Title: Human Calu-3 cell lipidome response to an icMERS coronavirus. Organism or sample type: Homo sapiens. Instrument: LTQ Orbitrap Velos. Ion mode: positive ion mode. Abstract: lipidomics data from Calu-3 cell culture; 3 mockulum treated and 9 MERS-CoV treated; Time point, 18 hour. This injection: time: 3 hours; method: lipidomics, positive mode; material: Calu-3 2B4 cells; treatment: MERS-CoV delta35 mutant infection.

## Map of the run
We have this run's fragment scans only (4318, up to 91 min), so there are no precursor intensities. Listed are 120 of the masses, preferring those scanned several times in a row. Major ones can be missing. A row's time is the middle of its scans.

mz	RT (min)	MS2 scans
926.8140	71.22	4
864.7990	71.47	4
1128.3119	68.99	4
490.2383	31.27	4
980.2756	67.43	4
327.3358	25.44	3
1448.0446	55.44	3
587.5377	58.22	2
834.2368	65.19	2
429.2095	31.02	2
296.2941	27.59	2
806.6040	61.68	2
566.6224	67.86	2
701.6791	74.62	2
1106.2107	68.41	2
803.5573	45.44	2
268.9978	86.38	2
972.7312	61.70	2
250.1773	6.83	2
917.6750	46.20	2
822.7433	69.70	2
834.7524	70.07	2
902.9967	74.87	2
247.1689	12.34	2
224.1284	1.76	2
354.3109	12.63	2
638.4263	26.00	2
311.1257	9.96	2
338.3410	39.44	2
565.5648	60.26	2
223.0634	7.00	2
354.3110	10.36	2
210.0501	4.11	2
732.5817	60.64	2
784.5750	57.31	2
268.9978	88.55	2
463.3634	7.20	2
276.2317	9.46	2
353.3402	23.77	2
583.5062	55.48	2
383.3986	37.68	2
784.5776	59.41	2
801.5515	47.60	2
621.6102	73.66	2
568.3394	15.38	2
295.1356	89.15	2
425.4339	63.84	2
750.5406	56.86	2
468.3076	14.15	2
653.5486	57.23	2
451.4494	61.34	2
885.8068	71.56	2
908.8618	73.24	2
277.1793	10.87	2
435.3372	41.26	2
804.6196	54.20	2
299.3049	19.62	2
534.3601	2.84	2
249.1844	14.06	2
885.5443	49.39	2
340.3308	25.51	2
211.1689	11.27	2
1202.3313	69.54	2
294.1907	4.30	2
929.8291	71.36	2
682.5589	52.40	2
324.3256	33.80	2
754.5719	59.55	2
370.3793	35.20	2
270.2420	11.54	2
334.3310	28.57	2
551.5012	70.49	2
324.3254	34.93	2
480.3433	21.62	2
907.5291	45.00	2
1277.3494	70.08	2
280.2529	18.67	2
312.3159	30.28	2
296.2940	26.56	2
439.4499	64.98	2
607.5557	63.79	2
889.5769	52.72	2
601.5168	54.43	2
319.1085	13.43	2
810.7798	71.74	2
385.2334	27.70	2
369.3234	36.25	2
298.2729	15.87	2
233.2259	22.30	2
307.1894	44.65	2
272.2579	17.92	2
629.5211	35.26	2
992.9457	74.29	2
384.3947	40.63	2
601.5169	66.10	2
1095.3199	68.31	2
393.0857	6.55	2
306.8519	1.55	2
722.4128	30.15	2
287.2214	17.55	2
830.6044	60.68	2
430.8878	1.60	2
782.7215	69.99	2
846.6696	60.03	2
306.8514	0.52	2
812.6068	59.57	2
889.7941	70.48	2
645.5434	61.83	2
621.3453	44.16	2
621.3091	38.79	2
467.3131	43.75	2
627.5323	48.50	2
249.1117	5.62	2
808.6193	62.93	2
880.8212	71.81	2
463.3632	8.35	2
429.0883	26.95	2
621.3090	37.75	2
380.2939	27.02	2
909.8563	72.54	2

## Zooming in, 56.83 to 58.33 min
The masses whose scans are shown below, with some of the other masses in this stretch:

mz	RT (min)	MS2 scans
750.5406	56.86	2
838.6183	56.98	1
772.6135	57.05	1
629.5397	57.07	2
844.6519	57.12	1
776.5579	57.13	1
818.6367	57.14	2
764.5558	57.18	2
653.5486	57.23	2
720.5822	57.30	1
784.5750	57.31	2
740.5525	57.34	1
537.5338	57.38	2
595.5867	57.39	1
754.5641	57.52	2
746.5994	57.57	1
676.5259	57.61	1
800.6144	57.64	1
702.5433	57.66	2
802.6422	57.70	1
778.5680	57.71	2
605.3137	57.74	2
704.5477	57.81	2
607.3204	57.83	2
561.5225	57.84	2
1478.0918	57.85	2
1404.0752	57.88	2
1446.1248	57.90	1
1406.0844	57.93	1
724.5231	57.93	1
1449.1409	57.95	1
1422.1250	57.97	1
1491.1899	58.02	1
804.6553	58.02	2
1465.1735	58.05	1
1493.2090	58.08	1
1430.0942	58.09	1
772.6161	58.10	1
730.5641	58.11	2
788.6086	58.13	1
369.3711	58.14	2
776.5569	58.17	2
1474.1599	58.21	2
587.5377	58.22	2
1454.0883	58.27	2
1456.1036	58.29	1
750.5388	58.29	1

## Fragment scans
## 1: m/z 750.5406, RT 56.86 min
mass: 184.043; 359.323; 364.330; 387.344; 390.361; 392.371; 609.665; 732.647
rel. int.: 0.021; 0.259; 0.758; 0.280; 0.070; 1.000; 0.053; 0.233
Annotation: Ion formula C43H77NO7P+; adduct and structure open. A better scan would help confirm this. Much of the strong signal is not assigned to this ion.

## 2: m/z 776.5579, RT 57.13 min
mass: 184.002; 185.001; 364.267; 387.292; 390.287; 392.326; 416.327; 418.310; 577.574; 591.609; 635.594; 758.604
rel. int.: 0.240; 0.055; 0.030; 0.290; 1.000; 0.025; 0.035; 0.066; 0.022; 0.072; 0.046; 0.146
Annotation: Tentative composition C45H79NO7P+.

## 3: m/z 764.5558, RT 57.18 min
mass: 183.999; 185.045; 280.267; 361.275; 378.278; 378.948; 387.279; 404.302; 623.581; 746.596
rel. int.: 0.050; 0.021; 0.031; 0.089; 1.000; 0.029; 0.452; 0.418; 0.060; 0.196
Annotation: Ion formula C44H79NO7P+; adduct and structure open. A better scan would help confirm this.

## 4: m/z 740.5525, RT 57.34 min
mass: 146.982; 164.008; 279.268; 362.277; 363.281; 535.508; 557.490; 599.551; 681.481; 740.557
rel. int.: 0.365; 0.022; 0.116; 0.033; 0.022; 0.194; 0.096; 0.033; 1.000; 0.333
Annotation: Likely formula C40H80NO7P ([M+Na]+, ion C40H80NNaO7P+). (p = 0.86). Class: Glycerophospholipids.
Peak formulas, by exact mass:
  146.982 = C2H5NaO4P+
  279.268 = C19H35O+
  535.508 = C35H67O3+
  681.481 = C37H71NaO7P+ (C3H9N lost)
  740.557 = precursor

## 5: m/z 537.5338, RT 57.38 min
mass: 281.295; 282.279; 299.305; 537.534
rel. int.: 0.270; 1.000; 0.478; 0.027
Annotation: Likely N-[2-(hexadecanoylamino)ethyl]hexadecanamide, CCCCCCCCCCCCCCCC(=O)NCCNC(=O)CCCCCCCCCCCCCCC or a close isomer (C34H68N2O2, [M+H]+). (p = 0.73). Class: Fatty Acyls.
Peak formulas, by exact mass:
  281.295 = C18H37N2+
  282.279 = C18H36NO+
  299.305 = C18H39N2O+
  537.534 = precursor

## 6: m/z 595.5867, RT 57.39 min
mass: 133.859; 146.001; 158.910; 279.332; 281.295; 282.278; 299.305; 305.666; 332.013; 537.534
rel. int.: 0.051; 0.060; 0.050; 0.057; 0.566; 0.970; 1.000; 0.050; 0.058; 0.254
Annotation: Candidate ion formulas, none certain: C36H75N4O2+, score 0.39. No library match.

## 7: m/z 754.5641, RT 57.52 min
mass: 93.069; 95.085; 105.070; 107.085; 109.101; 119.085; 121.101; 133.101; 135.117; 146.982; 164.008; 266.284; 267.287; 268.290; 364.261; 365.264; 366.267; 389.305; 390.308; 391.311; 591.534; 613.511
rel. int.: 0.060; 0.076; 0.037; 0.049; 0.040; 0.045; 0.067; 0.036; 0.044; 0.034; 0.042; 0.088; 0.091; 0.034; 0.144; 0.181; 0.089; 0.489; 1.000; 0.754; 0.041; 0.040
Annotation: Low-mass fragments fit 121.101 C9H13+, 95.085 C7H11+, 93.069 C7H9+. Formula: undetermined. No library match.

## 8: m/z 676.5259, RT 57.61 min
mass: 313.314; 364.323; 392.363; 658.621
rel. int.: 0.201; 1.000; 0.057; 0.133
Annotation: Tentative composition C37H75NO7P+. A better scan would help confirm this.

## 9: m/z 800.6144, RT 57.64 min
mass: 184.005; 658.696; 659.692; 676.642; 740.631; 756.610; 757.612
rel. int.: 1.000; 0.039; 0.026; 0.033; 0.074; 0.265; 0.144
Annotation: Tentative composition C45H87NO8P+. A better scan would help confirm this. Much of the strong signal is not assigned to this ion.

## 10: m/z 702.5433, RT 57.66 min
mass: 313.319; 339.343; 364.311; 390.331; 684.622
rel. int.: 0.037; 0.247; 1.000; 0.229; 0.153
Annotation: Ion formula C39H77NO7P+; adduct and structure open. (p = 0.97) Class: Glycerophospholipids. A better scan would help confirm this.

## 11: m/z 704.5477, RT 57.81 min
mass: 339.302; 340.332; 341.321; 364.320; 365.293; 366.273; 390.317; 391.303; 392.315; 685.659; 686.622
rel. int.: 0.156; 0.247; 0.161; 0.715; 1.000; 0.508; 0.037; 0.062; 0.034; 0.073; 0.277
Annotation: Tentative composition C39H77NO7P+. The selected precursor is its M+2 isotope peak.

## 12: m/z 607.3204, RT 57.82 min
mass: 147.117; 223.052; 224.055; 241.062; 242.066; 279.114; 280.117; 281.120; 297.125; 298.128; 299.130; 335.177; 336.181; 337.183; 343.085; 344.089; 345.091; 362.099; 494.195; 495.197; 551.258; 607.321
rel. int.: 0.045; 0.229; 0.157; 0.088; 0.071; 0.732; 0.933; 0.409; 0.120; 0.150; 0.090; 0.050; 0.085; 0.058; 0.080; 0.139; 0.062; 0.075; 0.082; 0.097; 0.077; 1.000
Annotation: Tentative composition C33H51O6P2+. The selected precursor is its M+2 isotope peak.

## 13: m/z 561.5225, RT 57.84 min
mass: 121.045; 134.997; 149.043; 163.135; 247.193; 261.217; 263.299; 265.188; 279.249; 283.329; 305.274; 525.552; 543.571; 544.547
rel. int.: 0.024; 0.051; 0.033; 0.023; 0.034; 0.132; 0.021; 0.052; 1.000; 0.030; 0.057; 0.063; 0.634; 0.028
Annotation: Tentative composition C37H69O3+. A better scan would help confirm this. Much of the strong signal is not assigned to this ion.

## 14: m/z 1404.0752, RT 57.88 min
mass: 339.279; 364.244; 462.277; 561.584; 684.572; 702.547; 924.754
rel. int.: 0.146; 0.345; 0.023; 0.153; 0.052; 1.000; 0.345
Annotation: Tentative composition C78H153N2O14P2+. This ion alone may not settle the call. Much of the strong signal is not assigned to this ion.

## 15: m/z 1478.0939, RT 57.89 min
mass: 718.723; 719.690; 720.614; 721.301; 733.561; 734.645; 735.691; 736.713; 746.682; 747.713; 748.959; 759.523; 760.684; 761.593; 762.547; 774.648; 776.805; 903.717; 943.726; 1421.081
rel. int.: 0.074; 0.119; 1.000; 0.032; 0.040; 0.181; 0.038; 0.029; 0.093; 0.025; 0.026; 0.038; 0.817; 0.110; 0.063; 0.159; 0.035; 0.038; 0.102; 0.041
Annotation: Tentative composition C82H156N2NaO14P2+. This ion alone may not settle the call. Much of the strong signal is not assigned to this ion.

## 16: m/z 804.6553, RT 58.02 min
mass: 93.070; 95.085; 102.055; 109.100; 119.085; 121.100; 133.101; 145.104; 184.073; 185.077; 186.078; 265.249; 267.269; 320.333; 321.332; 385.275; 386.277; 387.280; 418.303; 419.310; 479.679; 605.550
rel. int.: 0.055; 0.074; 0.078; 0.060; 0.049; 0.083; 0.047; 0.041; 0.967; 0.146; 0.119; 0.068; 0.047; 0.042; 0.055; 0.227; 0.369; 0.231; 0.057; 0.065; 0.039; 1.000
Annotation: Low-mass fragments fit 102.055 C4H8NO2+, 95.085 C7H11+, 93.070 C7H9+. Formula: undetermined. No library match.

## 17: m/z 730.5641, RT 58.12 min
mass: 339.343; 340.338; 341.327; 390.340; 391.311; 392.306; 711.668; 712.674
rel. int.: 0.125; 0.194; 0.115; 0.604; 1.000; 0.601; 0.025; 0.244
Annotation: Tentative composition C41H79NO7P+. The selected precursor is its M+2 isotope peak. (p = 0.67)

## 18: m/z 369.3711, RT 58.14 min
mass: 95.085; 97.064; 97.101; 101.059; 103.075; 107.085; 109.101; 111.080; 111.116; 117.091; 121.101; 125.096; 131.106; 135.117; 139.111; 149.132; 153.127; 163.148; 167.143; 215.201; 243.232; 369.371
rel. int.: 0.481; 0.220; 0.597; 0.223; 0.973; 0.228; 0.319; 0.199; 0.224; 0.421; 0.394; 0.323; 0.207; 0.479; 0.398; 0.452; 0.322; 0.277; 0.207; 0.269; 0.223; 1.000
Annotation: [M+H]+ of C24H48O2; a weak lead is Methyl tricosanoate, CCCCCCCCCCCCCCCCCCCCCCC(=O)OC or something close to it. (p = 0.52). Class: Fatty Acyls.
Candidates for C24H48O2 [M+H]+, with the chance of each:
  Methyl tricosanoate, CCCCCCCCCCCCCCCCCCCCCCC(=O)OC 0.40
  Ethyl docosanoate, CCCCCCCCCCCCCCCCCCCCCC(=O)OCC 0.05
  not listed 0.55
Peak formulas, by exact mass:
  95.085 = C7H11+
  97.064 = C6H9O+
  97.101 = C7H13+
  101.059 = C5H9O2+
  103.075 = C5H11O2+
  107.085 = C8H11+
  109.101 = C8H13+
  111.080 = C7H11O+
  111.116 = C8H15+
  117.091 = C6H13O2+
  121.101 = C9H13+
  125.096 = C8H13O+
  131.106 = C7H15O2+
  135.117 = C10H15+
  139.111 = C9H15O+
  149.132 = C11H17+
  153.127 = C10H17O+
  163.148 = C12H19+
  167.143 = C11H19O+
  215.201 = C13H27O2+
  243.232 = C15H31O2+
  369.371 = precursor

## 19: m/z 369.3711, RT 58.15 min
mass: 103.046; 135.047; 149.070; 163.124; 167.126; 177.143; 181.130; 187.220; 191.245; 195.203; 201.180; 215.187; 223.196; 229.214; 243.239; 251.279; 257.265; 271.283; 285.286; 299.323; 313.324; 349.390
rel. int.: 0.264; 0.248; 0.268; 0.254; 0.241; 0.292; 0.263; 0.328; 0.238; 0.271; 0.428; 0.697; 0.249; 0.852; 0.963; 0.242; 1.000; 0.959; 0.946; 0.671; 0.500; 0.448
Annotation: Tentative composition C24H49O2+. A better scan would help confirm this. Much of the strong signal is not assigned to this ion.

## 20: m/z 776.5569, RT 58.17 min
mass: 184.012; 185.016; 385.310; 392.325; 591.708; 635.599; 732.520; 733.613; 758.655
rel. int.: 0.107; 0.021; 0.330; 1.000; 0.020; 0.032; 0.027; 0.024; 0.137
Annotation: Tentative composition C45H79NO7P+. A better scan would help confirm this.

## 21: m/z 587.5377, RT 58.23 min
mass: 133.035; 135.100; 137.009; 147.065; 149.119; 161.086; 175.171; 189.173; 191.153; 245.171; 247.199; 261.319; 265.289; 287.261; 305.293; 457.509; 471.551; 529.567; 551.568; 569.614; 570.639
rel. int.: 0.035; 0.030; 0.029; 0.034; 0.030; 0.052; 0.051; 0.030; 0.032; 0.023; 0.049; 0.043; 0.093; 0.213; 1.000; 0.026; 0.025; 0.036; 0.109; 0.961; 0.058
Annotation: Tentative composition C39H71O3+. A better scan would help confirm this. Much of the strong signal is not assigned to this ion.

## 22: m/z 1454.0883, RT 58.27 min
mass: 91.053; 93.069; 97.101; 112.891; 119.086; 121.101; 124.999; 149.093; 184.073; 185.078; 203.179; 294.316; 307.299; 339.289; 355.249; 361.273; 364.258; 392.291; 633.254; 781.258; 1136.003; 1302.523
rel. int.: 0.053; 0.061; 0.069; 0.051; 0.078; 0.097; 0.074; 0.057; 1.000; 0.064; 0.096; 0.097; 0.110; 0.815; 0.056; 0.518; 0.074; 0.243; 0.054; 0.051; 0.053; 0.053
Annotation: Low-mass fragments fit 121.101 C9H13+, 119.086 C9H11+, 97.101 C7H13+, 93.069 C7H9+. Formula: undetermined. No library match.

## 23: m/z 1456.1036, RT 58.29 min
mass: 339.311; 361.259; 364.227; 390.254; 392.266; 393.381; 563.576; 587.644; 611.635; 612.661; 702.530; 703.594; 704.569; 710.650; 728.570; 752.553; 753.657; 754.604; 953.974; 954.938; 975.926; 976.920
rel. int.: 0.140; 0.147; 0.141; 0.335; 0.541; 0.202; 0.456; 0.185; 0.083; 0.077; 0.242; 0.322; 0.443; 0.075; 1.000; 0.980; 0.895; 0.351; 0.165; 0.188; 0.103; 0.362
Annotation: Tentative composition C82H157N2O14P2+. This ion alone may not settle the call. Much of the strong signal is not assigned to this ion.

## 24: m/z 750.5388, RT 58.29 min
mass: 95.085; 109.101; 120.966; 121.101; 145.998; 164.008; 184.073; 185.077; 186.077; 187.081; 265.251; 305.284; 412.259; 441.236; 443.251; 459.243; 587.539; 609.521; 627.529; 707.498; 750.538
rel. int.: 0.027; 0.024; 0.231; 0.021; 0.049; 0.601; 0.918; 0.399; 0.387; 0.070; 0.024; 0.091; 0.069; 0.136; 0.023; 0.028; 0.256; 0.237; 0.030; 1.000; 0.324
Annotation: Tentative composition C41H78NNaO7P+. (p = 0.88). Class: Glycerophospholipids. A better scan would help confirm this.
Peak formulas, by exact mass:
  145.998 = C2H6NNaO3P+
  164.008 = C2H8NNaO4P+
  305.284 = C21H37O+
  441.236 = C21H39NaO6P+
  587.539 = C39H71O3+
  707.498 = C39H73NaO7P+ (C2H5N lost)
  750.538 = precursor

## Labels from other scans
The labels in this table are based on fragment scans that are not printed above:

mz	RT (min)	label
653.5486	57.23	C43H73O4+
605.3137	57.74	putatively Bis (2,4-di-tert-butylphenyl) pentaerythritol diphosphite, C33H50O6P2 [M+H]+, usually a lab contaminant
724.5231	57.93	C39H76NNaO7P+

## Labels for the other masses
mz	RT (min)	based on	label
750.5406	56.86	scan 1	probably C43H77NO7P+ (the spectrum may be mixed)
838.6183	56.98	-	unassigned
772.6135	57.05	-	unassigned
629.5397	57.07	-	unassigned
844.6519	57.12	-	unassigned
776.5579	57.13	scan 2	tentatively C45H79NO7P+
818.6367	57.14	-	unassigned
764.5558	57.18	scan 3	probably C44H79NO7P+
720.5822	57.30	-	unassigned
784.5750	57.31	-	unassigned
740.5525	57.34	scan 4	probably C40H80NO7P [M+Na]+
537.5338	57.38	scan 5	likely N-[2-(hexadecanoylamino)ethyl]hexadecanamide or an isomer, C34H68N2O2 [M+H]+, usually a lab contaminant
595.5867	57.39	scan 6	unassigned
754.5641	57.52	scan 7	unassigned
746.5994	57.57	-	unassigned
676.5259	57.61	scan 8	tentatively C37H75NO7P+
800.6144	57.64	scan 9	tentatively C45H87NO8P+ (the spectrum may be mixed)
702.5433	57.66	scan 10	probably C39H77NO7P+
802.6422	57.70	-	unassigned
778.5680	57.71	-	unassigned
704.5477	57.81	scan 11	perhaps an isotope peak of C39H77NO7P+
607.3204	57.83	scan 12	perhaps an isotope peak of C33H51O6P2+
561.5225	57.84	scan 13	tentatively C37H69O3+ (the spectrum may be mixed)
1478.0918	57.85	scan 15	tentatively C82H156N2NaO14P2+ (the spectrum may be mixed)
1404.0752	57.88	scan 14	tentatively C78H153N2O14P2+ (the spectrum may be mixed)
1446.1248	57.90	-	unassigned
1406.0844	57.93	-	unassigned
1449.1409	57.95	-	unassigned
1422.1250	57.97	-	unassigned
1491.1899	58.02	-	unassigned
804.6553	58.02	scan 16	unassigned
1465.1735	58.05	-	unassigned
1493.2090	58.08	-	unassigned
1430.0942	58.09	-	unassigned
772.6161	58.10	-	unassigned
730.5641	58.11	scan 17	perhaps an isotope peak of C41H79NO7P+
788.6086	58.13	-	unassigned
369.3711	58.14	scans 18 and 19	tentatively Methyl tricosanoate or an isomer, C24H48O2 [M+H]+
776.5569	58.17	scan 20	tentatively C45H79NO7P+
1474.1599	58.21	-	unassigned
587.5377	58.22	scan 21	tentatively C39H71O3+ (the spectrum may be mixed)
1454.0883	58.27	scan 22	unassigned
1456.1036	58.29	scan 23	tentatively C82H157N2O14P2+ (the spectrum may be mixed)
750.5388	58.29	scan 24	tentatively C41H78NNaO7P+